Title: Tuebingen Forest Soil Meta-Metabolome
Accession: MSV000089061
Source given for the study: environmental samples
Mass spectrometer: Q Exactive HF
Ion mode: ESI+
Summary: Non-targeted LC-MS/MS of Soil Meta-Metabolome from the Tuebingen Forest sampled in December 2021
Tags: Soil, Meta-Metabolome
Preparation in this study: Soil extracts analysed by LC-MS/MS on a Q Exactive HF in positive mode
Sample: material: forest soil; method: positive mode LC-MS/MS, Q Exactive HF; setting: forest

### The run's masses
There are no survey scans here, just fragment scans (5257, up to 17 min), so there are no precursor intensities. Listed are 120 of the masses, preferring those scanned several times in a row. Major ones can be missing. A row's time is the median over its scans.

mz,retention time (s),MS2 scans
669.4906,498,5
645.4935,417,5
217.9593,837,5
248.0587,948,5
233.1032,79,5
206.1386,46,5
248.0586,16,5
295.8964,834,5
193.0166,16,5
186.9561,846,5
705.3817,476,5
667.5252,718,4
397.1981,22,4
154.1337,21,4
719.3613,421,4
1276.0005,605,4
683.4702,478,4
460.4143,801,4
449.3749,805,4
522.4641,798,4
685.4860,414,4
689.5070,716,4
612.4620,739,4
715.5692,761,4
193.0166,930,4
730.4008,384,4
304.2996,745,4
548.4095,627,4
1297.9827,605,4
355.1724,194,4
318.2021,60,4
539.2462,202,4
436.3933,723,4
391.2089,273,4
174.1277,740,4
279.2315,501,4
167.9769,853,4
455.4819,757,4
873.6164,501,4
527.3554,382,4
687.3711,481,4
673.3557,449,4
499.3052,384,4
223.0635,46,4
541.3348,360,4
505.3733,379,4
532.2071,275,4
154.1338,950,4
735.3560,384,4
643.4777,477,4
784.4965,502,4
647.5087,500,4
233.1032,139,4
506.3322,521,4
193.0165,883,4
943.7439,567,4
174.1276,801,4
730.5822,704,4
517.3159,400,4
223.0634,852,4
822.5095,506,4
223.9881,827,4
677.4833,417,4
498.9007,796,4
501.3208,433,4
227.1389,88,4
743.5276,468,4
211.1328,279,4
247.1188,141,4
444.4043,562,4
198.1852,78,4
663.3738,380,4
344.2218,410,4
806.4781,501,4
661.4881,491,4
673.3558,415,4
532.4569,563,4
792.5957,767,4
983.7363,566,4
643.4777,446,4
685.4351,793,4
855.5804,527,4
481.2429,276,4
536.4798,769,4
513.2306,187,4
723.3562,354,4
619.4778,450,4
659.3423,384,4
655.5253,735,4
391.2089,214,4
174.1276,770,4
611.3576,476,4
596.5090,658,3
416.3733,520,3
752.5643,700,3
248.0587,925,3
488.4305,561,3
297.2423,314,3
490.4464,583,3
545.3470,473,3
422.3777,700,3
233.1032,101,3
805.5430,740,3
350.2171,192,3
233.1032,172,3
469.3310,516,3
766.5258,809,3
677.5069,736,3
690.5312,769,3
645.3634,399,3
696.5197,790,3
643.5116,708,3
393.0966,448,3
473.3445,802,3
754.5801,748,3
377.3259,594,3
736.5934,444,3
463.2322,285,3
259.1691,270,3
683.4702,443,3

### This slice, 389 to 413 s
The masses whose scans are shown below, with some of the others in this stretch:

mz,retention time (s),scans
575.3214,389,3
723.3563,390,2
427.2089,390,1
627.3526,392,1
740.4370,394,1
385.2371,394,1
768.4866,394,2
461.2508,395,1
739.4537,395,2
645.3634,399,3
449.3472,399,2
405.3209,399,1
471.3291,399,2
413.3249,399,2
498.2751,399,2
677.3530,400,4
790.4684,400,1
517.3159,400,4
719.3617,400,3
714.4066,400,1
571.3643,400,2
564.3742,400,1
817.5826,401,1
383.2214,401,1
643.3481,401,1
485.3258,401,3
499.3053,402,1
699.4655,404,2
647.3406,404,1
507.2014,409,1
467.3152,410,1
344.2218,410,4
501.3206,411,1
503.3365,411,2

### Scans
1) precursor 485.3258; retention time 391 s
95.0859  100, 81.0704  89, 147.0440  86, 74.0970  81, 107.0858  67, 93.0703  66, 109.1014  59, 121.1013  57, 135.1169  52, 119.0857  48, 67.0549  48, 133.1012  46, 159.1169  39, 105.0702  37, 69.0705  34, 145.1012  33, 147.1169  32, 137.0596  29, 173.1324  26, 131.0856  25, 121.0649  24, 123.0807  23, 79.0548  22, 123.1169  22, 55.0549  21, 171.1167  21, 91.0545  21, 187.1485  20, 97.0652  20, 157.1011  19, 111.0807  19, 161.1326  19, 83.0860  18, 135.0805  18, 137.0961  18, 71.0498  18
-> The ion is C30H45O5+. Confidence 0.99.
Annotated peaks: 187.1485 C14H19+; 173.1324 C13H17+; 171.1167 C13H15+; 161.1326 C12H17+; 157.1011 C12H13+; 147.0440 C9H7O2+; 137.0961 C9H13O+; 137.0596 C8H9O2+; 135.0805 C9H11O+; 123.0807 C8H11O+; 121.0649 C8H9O+; 119.0857 C9H11+; 111.0807 C7H11O+; 109.1014 C8H13+; 107.0858 C8H11+; 105.0702 C8H9+; 97.0652 C6H9O+; 95.0859 C7H11+; 93.0703 C7H9+; 91.0545 C7H7+; 83.0860 C6H11+; 81.0704 C6H9+; 79.0548 C6H7+; 71.0498 C4H7O+; 69.0705 C5H9+; 67.0549 C5H7+; 55.0549 C4H7+

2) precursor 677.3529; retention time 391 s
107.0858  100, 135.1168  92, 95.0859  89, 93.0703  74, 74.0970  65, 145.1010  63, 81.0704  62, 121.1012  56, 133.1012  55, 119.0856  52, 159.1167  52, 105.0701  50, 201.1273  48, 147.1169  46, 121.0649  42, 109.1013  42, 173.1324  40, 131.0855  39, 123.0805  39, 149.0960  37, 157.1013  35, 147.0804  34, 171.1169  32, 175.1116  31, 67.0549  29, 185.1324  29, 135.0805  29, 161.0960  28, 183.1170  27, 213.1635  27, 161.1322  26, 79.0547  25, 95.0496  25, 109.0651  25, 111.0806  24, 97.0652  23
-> Fragments with one fitting formula: 173.1324 C13H17+, 171.1169 C13H15+, 161.1322 C12H17+, 157.1013 C12H13+, 149.0960 C10H13O+, 135.0805 C9H11O+, 123.0805 C8H11O+, 121.0649 C8H9O+, 119.0856 C9H11+, 111.0806 C7H11O+, 109.1013 C8H13+, 109.0651 C7H9O+, 107.0858 C8H11+, 105.0701 C8H9+, 97.0652 C6H9O+, 95.0859 C7H11+, 95.0496 C6H7O+, 93.0703 C7H9+, 81.0704 C6H9+, 79.0547 C6H7+. No formula scored well. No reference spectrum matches.

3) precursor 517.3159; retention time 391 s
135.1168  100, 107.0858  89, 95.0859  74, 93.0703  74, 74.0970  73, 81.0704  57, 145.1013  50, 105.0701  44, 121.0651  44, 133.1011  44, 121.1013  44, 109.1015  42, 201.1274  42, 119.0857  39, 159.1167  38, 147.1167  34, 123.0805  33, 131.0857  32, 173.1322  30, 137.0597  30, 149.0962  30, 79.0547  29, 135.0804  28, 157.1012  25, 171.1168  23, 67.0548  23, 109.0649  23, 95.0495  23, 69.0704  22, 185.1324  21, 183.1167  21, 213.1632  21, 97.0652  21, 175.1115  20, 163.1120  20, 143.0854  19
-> Tentative composition C30H45O7+. Confidence 0.82.
Annotated peaks: 213.1632 C16H21+; 201.1274 C14H17O+; 185.1324 C14H17+; 183.1167 C14H15+; 175.1115 C12H15O+; 173.1322 C13H17+; 171.1168 C13H15+; 163.1120 C11H15O+; 157.1012 C12H13+; 149.0962 C10H13O+; 143.0854 C11H11+; 137.0597 C8H9O2+; 135.0804 C9H11O+; 123.0805 C8H11O+; 121.0651 C8H9O+; 119.0857 C9H11+; 109.1015 C8H13+; 109.0649 C7H9O+; 107.0858 C8H11+; 105.0701 C8H9+; 97.0652 C6H9O+; 95.0859 C7H11+; 95.0495 C6H7O+; 93.0703 C7H9+; 81.0704 C6H9+; 79.0547 C6H7+; 69.0704 C5H9+; 67.0548 C5H7+

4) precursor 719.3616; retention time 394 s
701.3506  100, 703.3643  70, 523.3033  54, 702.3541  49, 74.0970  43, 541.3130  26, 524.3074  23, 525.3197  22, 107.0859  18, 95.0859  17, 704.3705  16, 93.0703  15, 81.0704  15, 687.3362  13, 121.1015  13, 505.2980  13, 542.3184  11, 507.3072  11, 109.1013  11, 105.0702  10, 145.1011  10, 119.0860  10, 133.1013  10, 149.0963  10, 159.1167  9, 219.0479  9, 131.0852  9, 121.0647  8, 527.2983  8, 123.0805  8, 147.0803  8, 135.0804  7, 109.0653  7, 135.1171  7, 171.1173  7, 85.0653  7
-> Precursor loses CH4O to 687.3362. Fragments with one fitting formula: 171.1173 C13H15+, 149.0963 C10H13O+, 147.0803 C10H11O+, 135.0804 C9H11O+, 123.0805 C8H11O+, 121.0647 C8H9O+, 119.0860 C9H11+, 109.1013 C8H13+, 109.0653 C7H9O+, 107.0859 C8H11+, 105.0702 C8H9+, 95.0859 C7H11+, 93.0703 C7H9+, 85.0653 C5H9O+, 81.0704 C6H9+. No formula scored well. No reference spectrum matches.

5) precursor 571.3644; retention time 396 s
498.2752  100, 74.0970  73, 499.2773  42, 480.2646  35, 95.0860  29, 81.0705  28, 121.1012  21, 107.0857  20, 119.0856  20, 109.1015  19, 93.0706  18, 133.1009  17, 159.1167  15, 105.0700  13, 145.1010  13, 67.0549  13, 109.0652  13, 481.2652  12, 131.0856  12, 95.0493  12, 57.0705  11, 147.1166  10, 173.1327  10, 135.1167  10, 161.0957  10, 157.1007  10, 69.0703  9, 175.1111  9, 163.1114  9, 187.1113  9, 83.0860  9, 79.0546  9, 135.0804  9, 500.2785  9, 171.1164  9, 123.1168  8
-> Fragments with one fitting formula: 173.1327 C13H17+, 135.0804 C9H11O+, 119.0856 C9H11+, 109.1015 C8H13+, 109.0652 C7H9O+, 107.0857 C8H11+, 105.0700 C8H9+, 95.0860 C7H11+, 95.0493 C6H7O+, 83.0860 C6H11+, 79.0546 C6H7+, 69.0703 C5H9+. No formula scored well. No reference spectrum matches.

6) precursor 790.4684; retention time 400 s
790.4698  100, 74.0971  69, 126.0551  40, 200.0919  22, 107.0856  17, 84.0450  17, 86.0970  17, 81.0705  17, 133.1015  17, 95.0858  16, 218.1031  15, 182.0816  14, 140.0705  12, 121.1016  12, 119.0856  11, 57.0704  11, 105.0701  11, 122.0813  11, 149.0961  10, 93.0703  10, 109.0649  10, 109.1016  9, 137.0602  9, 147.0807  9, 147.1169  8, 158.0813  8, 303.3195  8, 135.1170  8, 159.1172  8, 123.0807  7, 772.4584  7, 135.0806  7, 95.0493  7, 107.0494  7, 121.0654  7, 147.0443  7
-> Precursor loses H2O to 772.4584. Fragments with one fitting formula: 158.0813 C7H12NO3+, 149.0961 C10H13O+, 140.0705 C7H10NO2+, 137.0602 C8H9O2+, 135.0806 C9H11O+, 126.0551 C6H8NO2+, 123.0807 C8H11O+, 122.0813 C4H12NO3+, 119.0856 C9H11+, 109.1016 C8H13+, 109.0649 C7H9O+, 107.0856 C8H11+, 107.0494 C7H7O+, 105.0701 C8H9+, 95.0858 C7H11+, 95.0493 C6H7O+, 93.0703 C7H9+. No formula scored well. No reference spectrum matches.

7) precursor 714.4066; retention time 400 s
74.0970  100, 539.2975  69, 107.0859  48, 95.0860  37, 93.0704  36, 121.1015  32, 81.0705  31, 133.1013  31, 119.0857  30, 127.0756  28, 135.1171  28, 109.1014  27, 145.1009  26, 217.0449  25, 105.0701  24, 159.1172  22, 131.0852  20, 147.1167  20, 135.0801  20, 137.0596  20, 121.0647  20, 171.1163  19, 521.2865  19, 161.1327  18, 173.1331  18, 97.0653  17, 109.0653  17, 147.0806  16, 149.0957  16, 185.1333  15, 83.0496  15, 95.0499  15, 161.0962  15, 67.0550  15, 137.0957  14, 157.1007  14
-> Tentative composition C36H60NO13+. Confidence 0.79.
Annotated peaks: 185.1333 C14H17+; 173.1331 C13H17+; 171.1163 C13H15+; 161.1327 C12H17+; 161.0962 C11H13O+; 157.1007 C12H13+; 149.0957 C10H13O+; 147.0806 C10H11O+; 137.0957 C9H13O+; 137.0596 C8H9O2+; 135.0801 C9H11O+; 127.0756 C7H11O2+; 121.0647 C8H9O+; 119.0857 C9H11+; 109.1014 C8H13+; 109.0653 C7H9O+; 107.0859 C8H11+; 105.0701 C8H9+; 97.0653 C6H9O+; 95.0860 C7H11+; 95.0499 C6H7O+; 93.0704 C7H9+; 83.0496 C5H7O+; 81.0705 C6H9+; 67.0550 C5H7+

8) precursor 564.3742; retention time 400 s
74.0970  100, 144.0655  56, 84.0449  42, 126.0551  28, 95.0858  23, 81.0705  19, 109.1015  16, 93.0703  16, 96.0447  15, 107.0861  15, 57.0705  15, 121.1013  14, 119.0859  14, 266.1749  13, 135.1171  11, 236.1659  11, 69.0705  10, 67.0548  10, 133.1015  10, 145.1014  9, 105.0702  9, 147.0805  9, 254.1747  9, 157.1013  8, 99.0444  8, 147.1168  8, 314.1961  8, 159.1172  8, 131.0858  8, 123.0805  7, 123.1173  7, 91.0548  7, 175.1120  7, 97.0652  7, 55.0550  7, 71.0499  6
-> Fragments with one fitting formula: 157.1013 C12H13+, 144.0655 C6H10NO3+, 126.0551 C6H8NO2+, 123.0805 C8H11O+, 119.0859 C9H11+, 109.1015 C8H13+, 105.0702 C8H9+, 99.0444 C5H7O2+, 97.0652 C6H9O+, 96.0447 C5H6NO+, 95.0858 C7H11+, 93.0703 C7H9+, 84.0449 C4H6NO+. Commonly read as 84.0449 (glutamate or glutamine fragment), though other structures fit. No formula scored well. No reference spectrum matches.

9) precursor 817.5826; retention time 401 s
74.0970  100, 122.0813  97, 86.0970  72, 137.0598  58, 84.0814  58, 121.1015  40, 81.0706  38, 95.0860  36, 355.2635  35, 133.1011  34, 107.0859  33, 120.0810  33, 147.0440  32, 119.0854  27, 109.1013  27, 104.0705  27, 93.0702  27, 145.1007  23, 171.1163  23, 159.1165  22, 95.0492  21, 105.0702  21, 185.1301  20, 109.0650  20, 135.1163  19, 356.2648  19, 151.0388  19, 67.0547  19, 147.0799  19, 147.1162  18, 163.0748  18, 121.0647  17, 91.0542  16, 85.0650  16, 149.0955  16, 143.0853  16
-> Fragments with one fitting formula: 151.0388 C8H7O3+, 143.0853 C11H11+, 137.0598 C8H9O2+, 122.0813 C4H12NO3+, 121.0647 C8H9O+, 120.0810 C8H10N+, 119.0854 C9H11+, 109.1013 C8H13+, 109.0650 C7H9O+, 107.0859 C8H11+, 105.0702 C8H9+, 104.0705 C4H10NO2+, 95.0860 C7H11+, 95.0492 C6H7O+, 93.0702 C7H9+, 91.0542 C7H7+, 86.0970 C5H12N+, 85.0650 C5H9O+, 67.0547 C5H7+. Commonly read as 120.0810 (phenylalanine immonium), 91.0542 (benzyl or tropylium), 86.0970 (leucine or isoleucine immonium), though other structures fit. No formula scored well. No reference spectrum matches.

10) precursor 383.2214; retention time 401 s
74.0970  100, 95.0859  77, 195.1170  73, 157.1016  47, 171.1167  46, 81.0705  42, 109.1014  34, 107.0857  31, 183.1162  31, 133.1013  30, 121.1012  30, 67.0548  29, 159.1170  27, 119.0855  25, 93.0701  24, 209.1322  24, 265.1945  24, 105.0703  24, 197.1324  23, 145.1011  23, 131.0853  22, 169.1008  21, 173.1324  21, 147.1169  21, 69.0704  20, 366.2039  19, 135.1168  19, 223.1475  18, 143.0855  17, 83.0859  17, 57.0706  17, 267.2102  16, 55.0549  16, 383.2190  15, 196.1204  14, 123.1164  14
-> Tentative composition C24H31O4+. Confidence 0.77.
Annotated peaks: 383.2190 C24H31O4+ precursor; 267.2102 C20H27+; 265.1945 C20H25+; 223.1475 C17H19+; 209.1322 C16H17+; 197.1324 C15H17+; 195.1170 C15H15+; 183.1162 C14H15+; 173.1324 C13H17+; 171.1167 C13H15+; 169.1008 C13H13+; 157.1016 C12H13+; 143.0855 C11H11+; 119.0855 C9H11+; 109.1014 C8H13+; 107.0857 C8H11+; 105.0703 C8H9+; 95.0859 C7H11+; 93.0701 C7H9+; 83.0859 C6H11+; 81.0705 C6H9+; 69.0704 C5H9+; 67.0548 C5H7+; 57.0706 C4H9+; 55.0549 C4H7+

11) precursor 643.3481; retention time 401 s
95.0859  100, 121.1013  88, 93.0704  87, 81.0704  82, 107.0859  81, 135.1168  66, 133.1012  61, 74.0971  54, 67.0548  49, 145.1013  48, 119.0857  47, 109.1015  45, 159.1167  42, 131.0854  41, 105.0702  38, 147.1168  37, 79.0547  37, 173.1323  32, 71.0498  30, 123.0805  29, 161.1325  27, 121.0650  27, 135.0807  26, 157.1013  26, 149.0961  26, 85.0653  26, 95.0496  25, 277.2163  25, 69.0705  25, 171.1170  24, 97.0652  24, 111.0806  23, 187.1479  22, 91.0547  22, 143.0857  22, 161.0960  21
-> Fragments with one fitting formula: 173.1323 C13H17+, 171.1170 C13H15+, 161.1325 C12H17+, 161.0960 C11H13O+, 157.1013 C12H13+, 149.0961 C10H13O+, 143.0857 C11H11+, 135.0807 C9H11O+, 123.0805 C8H11O+, 121.0650 C8H9O+, 119.0857 C9H11+, 111.0806 C7H11O+, 109.1015 C8H13+, 107.0859 C8H11+, 105.0702 C8H9+, 97.0652 C6H9O+, 95.0859 C7H11+, 95.0496 C6H7O+, 93.0704 C7H9+, 91.0547 C7H7+, 85.0653 C5H9O+, 79.0547 C6H7+. Commonly read as 91.0547 (benzyl or tropylium), though other structures fit. No formula scored well. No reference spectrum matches.

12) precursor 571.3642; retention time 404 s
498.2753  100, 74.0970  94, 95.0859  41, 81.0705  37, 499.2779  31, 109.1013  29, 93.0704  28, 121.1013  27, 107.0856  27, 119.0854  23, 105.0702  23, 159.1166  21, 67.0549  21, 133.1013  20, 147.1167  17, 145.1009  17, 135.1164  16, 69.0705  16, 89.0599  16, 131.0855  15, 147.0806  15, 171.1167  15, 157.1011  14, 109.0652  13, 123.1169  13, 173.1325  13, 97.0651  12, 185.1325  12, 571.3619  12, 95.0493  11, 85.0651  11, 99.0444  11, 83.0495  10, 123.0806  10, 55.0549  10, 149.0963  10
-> Fragments with one fitting formula: 173.1325 C13H17+, 171.1167 C13H15+, 157.1011 C12H13+, 149.0963 C10H13O+, 123.0806 C8H11O+, 119.0854 C9H11+, 109.1013 C8H13+, 109.0652 C7H9O+, 107.0856 C8H11+, 105.0702 C8H9+, 99.0444 C5H7O2+, 97.0651 C6H9O+, 95.0859 C7H11+, 95.0493 C6H7O+, 89.0599 C4H9O2+, 85.0651 C5H9O+, 83.0495 C5H7O+. Commonly read as 89.0599 (polyethylene glycol unit), though other structures fit. No formula scored well. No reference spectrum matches.

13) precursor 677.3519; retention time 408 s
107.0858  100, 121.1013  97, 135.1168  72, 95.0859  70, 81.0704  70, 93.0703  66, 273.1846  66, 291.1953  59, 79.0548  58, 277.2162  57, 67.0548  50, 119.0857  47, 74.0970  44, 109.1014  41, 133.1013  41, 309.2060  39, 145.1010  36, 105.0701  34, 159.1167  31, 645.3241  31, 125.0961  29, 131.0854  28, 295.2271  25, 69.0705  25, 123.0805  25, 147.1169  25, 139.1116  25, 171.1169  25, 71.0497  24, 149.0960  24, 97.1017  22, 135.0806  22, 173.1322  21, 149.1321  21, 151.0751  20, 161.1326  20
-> Fragments with one fitting formula: 173.1322 C13H17+, 171.1169 C13H15+, 161.1326 C12H17+, 149.0960 C10H13O+, 139.1116 C9H15O+, 135.0806 C9H11O+, 125.0961 C8H13O+, 123.0805 C8H11O+, 119.0857 C9H11+, 109.1014 C8H13+, 107.0858 C8H11+, 105.0701 C8H9+, 97.1017 C7H13+, 95.0859 C7H11+, 93.0703 C7H9+, 81.0704 C6H9+, 79.0548 C6H7+, 74.0970 C4H12N+, 71.0497 C4H7O+. No formula scored well. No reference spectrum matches.

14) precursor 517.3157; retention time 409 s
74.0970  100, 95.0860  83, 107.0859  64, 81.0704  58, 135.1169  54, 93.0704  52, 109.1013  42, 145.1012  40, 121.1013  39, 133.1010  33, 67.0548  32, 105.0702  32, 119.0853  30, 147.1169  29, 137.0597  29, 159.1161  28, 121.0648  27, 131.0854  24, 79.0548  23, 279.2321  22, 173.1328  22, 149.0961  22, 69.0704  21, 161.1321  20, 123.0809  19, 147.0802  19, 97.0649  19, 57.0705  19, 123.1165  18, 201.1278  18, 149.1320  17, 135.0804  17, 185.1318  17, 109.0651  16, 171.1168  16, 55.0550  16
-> Tentative composition C30H45O7+. Confidence 0.82.
Annotated peaks: 279.2321 C18H31O2+; 201.1278 C14H17O+; 185.1318 C14H17+; 173.1328 C13H17+; 171.1168 C13H15+; 161.1321 C12H17+; 149.1320 C11H17+; 149.0961 C10H13O+; 147.0802 C10H11O+; 137.0597 C8H9O2+; 135.0804 C9H11O+; 123.0809 C8H11O+; 121.0648 C8H9O+; 119.0853 C9H11+; 109.1013 C8H13+; 109.0651 C7H9O+; 107.0859 C8H11+; 105.0702 C8H9+; 97.0649 C6H9O+; 95.0860 C7H11+; 93.0704 C7H9+; 81.0704 C6H9+; 79.0548 C6H7+; 69.0704 C5H9+; 67.0548 C5H7+; 57.0705 C4H9+; 55.0550 C4H7+

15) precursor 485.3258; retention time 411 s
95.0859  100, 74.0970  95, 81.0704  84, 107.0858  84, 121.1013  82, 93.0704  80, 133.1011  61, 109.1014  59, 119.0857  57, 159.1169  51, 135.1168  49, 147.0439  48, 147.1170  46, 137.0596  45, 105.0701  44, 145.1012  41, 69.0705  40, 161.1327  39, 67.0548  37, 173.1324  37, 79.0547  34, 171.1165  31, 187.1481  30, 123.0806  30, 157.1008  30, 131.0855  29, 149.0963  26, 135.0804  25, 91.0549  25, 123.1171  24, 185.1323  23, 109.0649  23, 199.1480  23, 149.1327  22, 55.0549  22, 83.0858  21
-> The ion is C30H45O5+. Confidence 0.99.
Annotated peaks: 199.1480 C15H19+; 187.1481 C14H19+; 185.1323 C14H17+; 173.1324 C13H17+; 171.1165 C13H15+; 161.1327 C12H17+; 157.1008 C12H13+; 149.1327 C11H17+; 149.0963 C10H13O+; 147.0439 C9H7O2+; 137.0596 C8H9O2+; 135.0804 C9H11O+; 123.0806 C8H11O+; 119.0857 C9H11+; 109.1014 C8H13+; 109.0649 C7H9O+; 107.0858 C8H11+; 105.0701 C8H9+; 95.0859 C7H11+; 93.0704 C7H9+; 91.0549 C7H7+; 83.0858 C6H11+; 81.0704 C6H9+; 79.0547 C6H7+; 69.0705 C5H9+; 67.0548 C5H7+; 55.0549 C4H7+

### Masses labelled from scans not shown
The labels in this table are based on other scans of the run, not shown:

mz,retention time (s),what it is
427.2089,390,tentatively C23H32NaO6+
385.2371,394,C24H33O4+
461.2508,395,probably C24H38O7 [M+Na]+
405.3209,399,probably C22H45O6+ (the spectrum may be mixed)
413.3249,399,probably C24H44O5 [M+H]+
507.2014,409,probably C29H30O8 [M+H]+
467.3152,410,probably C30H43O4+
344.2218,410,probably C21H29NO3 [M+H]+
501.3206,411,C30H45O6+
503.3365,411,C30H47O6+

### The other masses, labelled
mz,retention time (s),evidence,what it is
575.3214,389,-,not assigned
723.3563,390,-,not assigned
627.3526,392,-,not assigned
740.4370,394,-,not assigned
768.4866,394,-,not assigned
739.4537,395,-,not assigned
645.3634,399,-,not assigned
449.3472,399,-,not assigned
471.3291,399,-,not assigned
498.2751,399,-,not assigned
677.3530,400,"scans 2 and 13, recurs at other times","not assigned (perhaps background, or a peak's tail)"
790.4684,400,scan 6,not assigned
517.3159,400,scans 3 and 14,tentatively C30H45O7+
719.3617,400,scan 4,not assigned
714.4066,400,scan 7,tentatively C36H60NO13+
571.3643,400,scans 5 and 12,not assigned
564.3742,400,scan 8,not assigned
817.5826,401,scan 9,not assigned
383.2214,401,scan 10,tentatively C24H31O4+
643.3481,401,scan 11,not assigned
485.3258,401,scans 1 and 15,C30H45O5+
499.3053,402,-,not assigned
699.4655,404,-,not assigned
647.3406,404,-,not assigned